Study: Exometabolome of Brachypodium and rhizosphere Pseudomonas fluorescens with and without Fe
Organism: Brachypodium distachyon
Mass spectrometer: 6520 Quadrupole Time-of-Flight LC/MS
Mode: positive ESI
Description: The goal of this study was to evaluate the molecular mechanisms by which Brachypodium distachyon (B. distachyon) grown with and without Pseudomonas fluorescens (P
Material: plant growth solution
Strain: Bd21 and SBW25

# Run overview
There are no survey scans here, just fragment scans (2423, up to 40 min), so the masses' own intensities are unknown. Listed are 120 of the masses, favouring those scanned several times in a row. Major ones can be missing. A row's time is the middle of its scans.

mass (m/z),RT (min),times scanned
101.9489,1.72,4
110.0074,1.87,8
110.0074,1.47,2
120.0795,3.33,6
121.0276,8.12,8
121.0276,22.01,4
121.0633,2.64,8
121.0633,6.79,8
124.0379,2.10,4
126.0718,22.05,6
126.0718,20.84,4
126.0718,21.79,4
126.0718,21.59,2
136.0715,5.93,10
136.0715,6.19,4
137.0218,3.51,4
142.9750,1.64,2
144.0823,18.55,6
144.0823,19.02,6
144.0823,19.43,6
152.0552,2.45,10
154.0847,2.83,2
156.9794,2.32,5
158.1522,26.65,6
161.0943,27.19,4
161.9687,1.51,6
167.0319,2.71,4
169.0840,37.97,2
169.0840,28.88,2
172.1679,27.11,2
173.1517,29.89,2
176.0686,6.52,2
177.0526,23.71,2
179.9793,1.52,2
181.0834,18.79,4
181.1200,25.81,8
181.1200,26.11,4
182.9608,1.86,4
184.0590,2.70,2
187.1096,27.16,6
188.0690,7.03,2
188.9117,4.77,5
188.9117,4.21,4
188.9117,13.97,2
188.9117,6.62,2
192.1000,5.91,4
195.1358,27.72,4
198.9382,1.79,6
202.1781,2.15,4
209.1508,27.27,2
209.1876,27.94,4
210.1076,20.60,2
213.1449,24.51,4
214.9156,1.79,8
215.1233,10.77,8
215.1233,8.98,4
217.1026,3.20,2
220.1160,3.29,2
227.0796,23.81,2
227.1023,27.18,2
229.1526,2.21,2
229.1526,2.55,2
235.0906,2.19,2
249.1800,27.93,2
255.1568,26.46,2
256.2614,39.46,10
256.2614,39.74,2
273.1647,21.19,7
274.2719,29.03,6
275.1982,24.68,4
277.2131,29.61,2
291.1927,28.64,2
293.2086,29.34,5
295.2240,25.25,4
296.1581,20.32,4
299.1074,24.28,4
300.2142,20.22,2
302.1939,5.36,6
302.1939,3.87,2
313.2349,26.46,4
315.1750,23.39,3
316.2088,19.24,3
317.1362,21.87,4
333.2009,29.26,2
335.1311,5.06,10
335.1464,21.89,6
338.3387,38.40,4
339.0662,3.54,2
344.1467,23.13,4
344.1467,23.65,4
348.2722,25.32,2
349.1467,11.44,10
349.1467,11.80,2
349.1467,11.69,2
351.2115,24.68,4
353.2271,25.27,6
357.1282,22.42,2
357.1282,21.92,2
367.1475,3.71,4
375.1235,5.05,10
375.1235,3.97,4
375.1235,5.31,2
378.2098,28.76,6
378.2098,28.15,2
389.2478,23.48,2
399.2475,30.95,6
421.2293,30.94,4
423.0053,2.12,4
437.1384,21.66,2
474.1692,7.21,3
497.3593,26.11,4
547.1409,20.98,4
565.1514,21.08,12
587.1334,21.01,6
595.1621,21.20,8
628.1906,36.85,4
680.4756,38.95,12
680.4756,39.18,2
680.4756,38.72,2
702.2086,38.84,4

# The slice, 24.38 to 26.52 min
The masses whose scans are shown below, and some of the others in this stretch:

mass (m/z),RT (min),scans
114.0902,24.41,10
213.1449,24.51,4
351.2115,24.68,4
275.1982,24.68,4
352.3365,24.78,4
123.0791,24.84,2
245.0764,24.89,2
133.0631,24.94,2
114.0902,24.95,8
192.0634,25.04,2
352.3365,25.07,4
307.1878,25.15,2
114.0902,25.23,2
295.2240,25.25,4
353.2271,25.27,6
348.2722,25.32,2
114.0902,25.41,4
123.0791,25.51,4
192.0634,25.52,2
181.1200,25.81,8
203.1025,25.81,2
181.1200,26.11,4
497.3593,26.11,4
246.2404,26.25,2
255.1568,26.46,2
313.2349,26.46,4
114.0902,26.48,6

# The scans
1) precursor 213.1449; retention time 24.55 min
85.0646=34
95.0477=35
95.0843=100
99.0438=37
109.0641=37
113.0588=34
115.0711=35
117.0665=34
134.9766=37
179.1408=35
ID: No formula scored well. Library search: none.

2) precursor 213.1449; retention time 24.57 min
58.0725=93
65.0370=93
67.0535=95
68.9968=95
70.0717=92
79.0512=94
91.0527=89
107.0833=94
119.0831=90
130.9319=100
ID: No formula scored well. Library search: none.

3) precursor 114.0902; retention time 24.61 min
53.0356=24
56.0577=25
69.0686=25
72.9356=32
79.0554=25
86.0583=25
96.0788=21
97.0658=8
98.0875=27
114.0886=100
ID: Mass differences fit H2O to 96.0788, C2H4 to 86.0583, CH3NO to 69.0686. Low-mass fragments fit 86.0583 C4H8NO+, 69.0686 C5H9+. No formula scored well. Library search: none.

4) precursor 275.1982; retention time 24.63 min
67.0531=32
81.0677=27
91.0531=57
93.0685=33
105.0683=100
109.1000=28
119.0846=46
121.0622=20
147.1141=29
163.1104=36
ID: Low-mass fragments fit 119.0846 C9H11+, 109.1000 C8H13+, 105.0683 C8H9+, 93.0685 C7H9+, 91.0531 C7H7+, 67.0531 C5H7+. No formula scored well. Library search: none.

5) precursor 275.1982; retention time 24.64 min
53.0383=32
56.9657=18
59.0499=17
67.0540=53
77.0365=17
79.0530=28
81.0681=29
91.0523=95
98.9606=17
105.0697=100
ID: The ion is C18H27O2+. This scan alone may not settle the call. Some main peaks are unassigned, so the spectrum may be mixed.

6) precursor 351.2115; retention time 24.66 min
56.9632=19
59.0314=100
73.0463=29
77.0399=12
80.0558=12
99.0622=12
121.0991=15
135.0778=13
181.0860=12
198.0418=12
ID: Tentative composition C18H32NaO5+. This spectrum alone may not be enough to confirm it. Some main peaks are unassigned, so the spectrum may be mixed.

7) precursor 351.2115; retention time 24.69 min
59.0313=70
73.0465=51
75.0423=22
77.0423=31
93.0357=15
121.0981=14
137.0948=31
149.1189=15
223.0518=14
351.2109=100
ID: No formula scored well. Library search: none.

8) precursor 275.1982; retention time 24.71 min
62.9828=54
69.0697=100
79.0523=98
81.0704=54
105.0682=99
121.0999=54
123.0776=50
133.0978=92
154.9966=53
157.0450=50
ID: The ion is C18H27O2+. Some main peaks are unassigned, so the spectrum may be mixed.

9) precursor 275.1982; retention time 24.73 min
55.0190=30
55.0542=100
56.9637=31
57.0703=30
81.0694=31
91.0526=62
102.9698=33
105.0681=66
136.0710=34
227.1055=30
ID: C18H27O2+; most likely C18H26O2 as [M+H]+. No structure assigned.
Peak assignments: 105.0681 C8H9+; 91.0526 C7H7+; 81.0694 C6H9+; 57.0703 C4H9+; 55.0542 C4H7+

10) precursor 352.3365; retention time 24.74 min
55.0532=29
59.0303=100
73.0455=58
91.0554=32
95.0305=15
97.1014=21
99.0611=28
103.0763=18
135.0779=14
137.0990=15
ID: Low-mass fragments fit 97.1014 C7H13+, 55.0532 C4H7+. No formula scored well. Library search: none.

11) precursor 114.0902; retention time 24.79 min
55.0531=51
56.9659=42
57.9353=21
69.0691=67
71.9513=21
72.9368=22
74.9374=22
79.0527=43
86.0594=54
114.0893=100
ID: The ion is C6H12NO+.
Peak assignments: 114.0893 C6H12NO+ precursor; 86.0594 C4H8NO+ loss of C2H4; 79.0527 C6H7+ loss of H2O + NH3; 69.0691 C5H9+ loss of CH3NO; 55.0531 C4H7+ loss of C2H5NO

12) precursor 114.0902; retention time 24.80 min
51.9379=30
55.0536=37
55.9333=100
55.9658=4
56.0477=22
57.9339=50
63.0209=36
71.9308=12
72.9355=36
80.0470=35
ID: Tentative composition C6H12NO+. This scan alone may not settle the call. Some main peaks are unassigned, so the spectrum may be mixed.

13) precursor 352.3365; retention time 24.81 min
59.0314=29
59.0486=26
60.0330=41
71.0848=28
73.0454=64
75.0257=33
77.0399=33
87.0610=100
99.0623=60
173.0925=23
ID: Low-mass fragments fit 71.0848 C5H11+, 59.0486 C3H7O+. No formula scored well. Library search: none.

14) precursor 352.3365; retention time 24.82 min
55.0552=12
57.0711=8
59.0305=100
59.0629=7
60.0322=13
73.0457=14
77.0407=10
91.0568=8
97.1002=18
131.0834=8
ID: Low-mass fragments fit 97.1002 C7H13+. No formula scored well. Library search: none.

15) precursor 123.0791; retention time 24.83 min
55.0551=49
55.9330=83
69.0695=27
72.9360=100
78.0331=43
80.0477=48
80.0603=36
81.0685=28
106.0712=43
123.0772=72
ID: Mass differences fit C2H2O to 81.0685. Low-mass fragments fit 81.0685 C6H9+, 78.0331 C5H4N+, 69.0695 C5H9+. No formula scored well. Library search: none.

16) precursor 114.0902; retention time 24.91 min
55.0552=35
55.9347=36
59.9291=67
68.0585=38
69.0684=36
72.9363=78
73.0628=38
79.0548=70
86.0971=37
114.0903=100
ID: The ion is C6H12NO+. This scan alone may not settle the call. Some main peaks are unassigned, so the spectrum may be mixed.

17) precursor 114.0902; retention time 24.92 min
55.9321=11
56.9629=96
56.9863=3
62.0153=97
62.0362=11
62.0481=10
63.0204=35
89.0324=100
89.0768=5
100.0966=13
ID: The ion is C6H12NO+. This scan alone may not settle the call. Some main peaks are unassigned, so the spectrum may be mixed.

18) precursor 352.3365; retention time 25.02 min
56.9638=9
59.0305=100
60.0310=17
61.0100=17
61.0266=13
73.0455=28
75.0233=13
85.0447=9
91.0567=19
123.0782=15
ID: No formula scored well. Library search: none.

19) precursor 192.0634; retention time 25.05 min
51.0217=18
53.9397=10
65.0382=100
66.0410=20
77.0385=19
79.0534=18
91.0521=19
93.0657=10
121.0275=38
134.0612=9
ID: Tentative composition C10H10NO3+.
Peak assignments: 121.0275 C7H5O2+ loss of C3H5NO; 79.0534 C6H7+; 77.0385 C6H5+; 65.0382 C5H5+; 51.0217 C4H3+

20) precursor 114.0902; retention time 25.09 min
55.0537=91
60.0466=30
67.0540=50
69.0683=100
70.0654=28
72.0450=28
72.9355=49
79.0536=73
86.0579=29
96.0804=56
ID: C6H12NO+; most likely C6H11NO as [M+H]+. No structure assigned.
Peak assignments: 96.0804 C6H10N+ loss of H2O; 79.0536 C6H7+ loss of H2O + NH3; 70.0654 C4H8N+ loss of C2H4O; 69.0683 C5H9+ loss of CH3NO; 67.0540 C5H7+ loss of CH5NO; 55.0537 C4H7+ loss of C2H5NO
Candidates, with the chance of each: Caprolactam, OC1=NCCCCC1 as [M+H]+ 9%; Leucine, CC(C)CC(N)C(=O)O as [M+H-H2O]+ 5%; Cyclohexanone oxime, ON=C1CCCCC1 as [M+H]+ 4%; something else 82%

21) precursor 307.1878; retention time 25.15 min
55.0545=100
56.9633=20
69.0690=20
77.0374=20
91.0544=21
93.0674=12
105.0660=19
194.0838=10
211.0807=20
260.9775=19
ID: Tentative composition C18H27O4+.
Peak assignments: 91.0544 C7H7+; 77.0374 C6H5+; 69.0690 C5H9+; 55.0545 C4H7+

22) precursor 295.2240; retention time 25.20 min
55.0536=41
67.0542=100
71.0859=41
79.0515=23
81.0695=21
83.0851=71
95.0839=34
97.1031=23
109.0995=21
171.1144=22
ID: The ion is C18H31O3+.
Peak assignments: 109.0995 C8H13+; 95.0839 C7H11+; 83.0851 C6H11+; 81.0695 C6H9+; 71.0859 C5H11+; 67.0542 C5H7+; 55.0536 C4H7+

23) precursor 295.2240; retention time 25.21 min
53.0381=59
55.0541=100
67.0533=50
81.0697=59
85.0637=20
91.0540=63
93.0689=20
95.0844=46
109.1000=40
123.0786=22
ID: The ion is C18H31O3+.
Peak assignments: 123.0786 C8H11O+; 109.1000 C8H13+; 95.0844 C7H11+; 93.0689 C7H9+; 91.0540 C7H7+; 85.0637 C5H9O+; 81.0697 C6H9+; 67.0533 C5H7+; 55.0541 C4H7+; 53.0381 C4H5+

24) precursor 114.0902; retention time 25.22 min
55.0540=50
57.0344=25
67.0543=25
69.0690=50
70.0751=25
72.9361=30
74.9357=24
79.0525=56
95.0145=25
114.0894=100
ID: The ion is C6H12NO+.
Peak assignments: 114.0894 C6H12NO+ precursor; 79.0525 C6H7+ loss of H2O + NH3; 69.0690 C5H9+ loss of CH3NO; 67.0543 C5H7+ loss of CH5NO; 55.0540 C4H7+ loss of C2H5NO

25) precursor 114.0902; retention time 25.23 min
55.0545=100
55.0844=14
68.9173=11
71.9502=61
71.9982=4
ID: The ion is C6H12NO+.
Peak assignments: 55.0545 C4H7+ loss of C2H5NO

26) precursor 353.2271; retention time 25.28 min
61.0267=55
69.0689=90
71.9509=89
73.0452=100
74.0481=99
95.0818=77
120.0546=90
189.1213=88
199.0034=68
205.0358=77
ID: Low-mass fragments fit 69.0689 C5H9+. No formula scored well. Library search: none.

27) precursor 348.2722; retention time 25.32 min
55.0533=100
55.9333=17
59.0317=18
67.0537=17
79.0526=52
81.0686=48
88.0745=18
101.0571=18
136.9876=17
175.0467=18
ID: Tentative composition C18H38NO5+.
Peak assignments: 88.0745 C4H10NO+; 81.0686 C6H9+; 79.0526 C6H7+; 67.0537 C5H7+; 55.0533 C4H7+

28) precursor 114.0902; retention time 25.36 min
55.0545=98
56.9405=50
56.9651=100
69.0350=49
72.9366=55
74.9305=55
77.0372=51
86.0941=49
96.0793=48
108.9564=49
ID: C6H12NO+; most likely C6H11NO as [M+H]+. No structure assigned. Some main peaks are unassigned, so the spectrum may be mixed.

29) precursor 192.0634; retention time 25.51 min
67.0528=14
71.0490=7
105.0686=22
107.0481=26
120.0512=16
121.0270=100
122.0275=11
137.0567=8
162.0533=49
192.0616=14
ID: Tentative composition C10H10NO3+.
Peak assignments: 192.0616 C10H10NO3+ precursor; 162.0533 C9H8NO2+ loss of CH2O; 121.0270 C7H5O2+ loss of C3H5NO; 107.0481 C7H7O+ loss of C3H3NO2; 105.0686 C8H9+ loss of C2HNO3; 71.0490 C4H7O+; 67.0528 C5H7+

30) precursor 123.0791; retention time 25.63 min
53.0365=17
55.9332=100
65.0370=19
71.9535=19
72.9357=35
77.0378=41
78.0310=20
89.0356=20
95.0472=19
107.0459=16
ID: C8H11O+; most likely C8H10O as [M+H]+. No structure assigned. Some main peaks are unassigned, so the spectrum may be mixed.

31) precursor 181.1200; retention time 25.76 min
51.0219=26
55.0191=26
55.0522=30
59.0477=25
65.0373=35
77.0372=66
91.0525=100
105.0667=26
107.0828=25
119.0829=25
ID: C11H17O2+; most likely C11H16O2 as [M+H]+. No structure assigned.
Peak assignments: 91.0525 C7H7+ loss of C4H10O2; 77.0372 C6H5+; 65.0373 C5H5+; 59.0477 C3H7O+; 51.0219 C4H3+

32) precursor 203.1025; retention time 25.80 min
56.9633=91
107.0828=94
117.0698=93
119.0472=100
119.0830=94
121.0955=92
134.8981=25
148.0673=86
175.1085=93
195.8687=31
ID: Appears at about the same time as scan 31, and together they fit one molecule, C11H16O2, as [M+H]+ there and [M+Na]+ here. So this ion is probably C11H16NaO2+.
Peak assignments: 175.1085 C10H16NaO+ loss of CO; 119.0472 C8H7O+; 117.0698 C9H9+

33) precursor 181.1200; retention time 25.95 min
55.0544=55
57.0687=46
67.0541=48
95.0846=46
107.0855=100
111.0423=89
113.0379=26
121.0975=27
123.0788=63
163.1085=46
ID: The ion is C11H17O2+.
Peak assignments: 123.0788 C8H11O+ loss of C3H6O; 111.0423 C6H7O2+ loss of C5H10; 107.0855 C8H11+ loss of C3H6O2; 95.0846 C7H11+ loss of C4H6O2; 67.0541 C5H7+; 57.0687 C4H9+; 55.0544 C4H7+
Candidates, with the chance of each: Dihydroactinidiolide, CC1(C)CCCC2(C)OC(=O)C=C12 as [M+H]+ 24%; 2-(4-hydroxy-4-methylhexyl)-2H-furan-5-one, CCC(C)(O)CCCC1C=CC(=O)O1 as [M+H-H2O]+ (in silico) 3%; something else 73%

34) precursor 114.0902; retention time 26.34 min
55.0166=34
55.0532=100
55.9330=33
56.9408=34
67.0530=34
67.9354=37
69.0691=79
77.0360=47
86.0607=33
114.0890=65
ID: The ion is C6H12NO+.
Peak assignments: 69.0691 C5H9+ loss of CH3NO; 67.0530 C5H7+ loss of CH5NO; 55.0532 C4H7+ loss of C2H5NO; 55.0166 C3H3O+ loss of C3H9N

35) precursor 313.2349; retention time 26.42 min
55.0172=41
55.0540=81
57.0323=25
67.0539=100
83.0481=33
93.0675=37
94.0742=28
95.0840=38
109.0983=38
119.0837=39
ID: C18H33O4+; most likely C18H32O4 as [M+H]+. No structure assigned.
Peak assignments: 119.0837 C9H11+; 95.0840 C7H11+; 83.0481 C5H7O+; 67.0539 C5H7+; 57.0323 C3H5O+; 55.0540 C4H7+; 55.0172 C3H3O+

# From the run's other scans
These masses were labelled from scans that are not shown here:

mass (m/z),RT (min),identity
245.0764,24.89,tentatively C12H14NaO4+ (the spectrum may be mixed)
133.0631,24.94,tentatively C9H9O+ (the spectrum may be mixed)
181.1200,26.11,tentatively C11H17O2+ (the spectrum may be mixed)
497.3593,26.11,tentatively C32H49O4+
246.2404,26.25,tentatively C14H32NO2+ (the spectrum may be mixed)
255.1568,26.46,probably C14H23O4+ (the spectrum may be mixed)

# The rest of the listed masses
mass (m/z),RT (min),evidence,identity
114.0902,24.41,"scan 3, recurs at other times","not assigned (perhaps background, or a peak's tail)"
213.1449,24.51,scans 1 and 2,not assigned
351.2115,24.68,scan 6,tentatively C18H32NaO5+ (the spectrum may be mixed)
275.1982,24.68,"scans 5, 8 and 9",probably C18H26O2 [M+H]+
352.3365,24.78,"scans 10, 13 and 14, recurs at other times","not assigned (perhaps background, or a peak's tail)"
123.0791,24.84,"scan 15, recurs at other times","not assigned (perhaps background, or a peak's tail)"
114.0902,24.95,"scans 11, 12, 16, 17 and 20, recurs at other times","probably C6H11NO [M+H]+ (perhaps background, or a peak's tail)"
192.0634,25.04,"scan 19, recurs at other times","tentatively C10H10NO3+ (perhaps background, or a peak's tail)"
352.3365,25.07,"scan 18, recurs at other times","not assigned (perhaps background, or a peak's tail)"
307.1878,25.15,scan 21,tentatively C18H27O4+
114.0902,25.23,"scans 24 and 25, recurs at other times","C6H12NO+ (perhaps background, or a peak's tail)"
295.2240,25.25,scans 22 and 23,C18H31O3+
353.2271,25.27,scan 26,not assigned
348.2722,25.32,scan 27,tentatively C18H38NO5+
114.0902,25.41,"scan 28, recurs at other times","probably C6H11NO [M+H]+ (the spectrum may be mixed) (perhaps background, or a peak's tail)"
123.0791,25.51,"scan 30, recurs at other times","probably C8H10O [M+H]+ (the spectrum may be mixed) (perhaps background, or a peak's tail)"
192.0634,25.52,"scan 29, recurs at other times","tentatively C10H10NO3+ (perhaps background, or a peak's tail)"
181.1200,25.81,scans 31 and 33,probably C11H16O2 [M+H]+
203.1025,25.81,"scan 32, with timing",probably [M+Na]+ of the molecule that gives 181.1200 (C11H16O2)
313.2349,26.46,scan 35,probably C18H32O4 [M+H]+
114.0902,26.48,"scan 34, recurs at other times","C6H12NO+ (perhaps background, or a peak's tail)"

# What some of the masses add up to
- At 25.81 min, 2 masses probably come from one molecule, C11H16O2: 181.1200 [M+H]+ and 203.1025 [M+Na]+.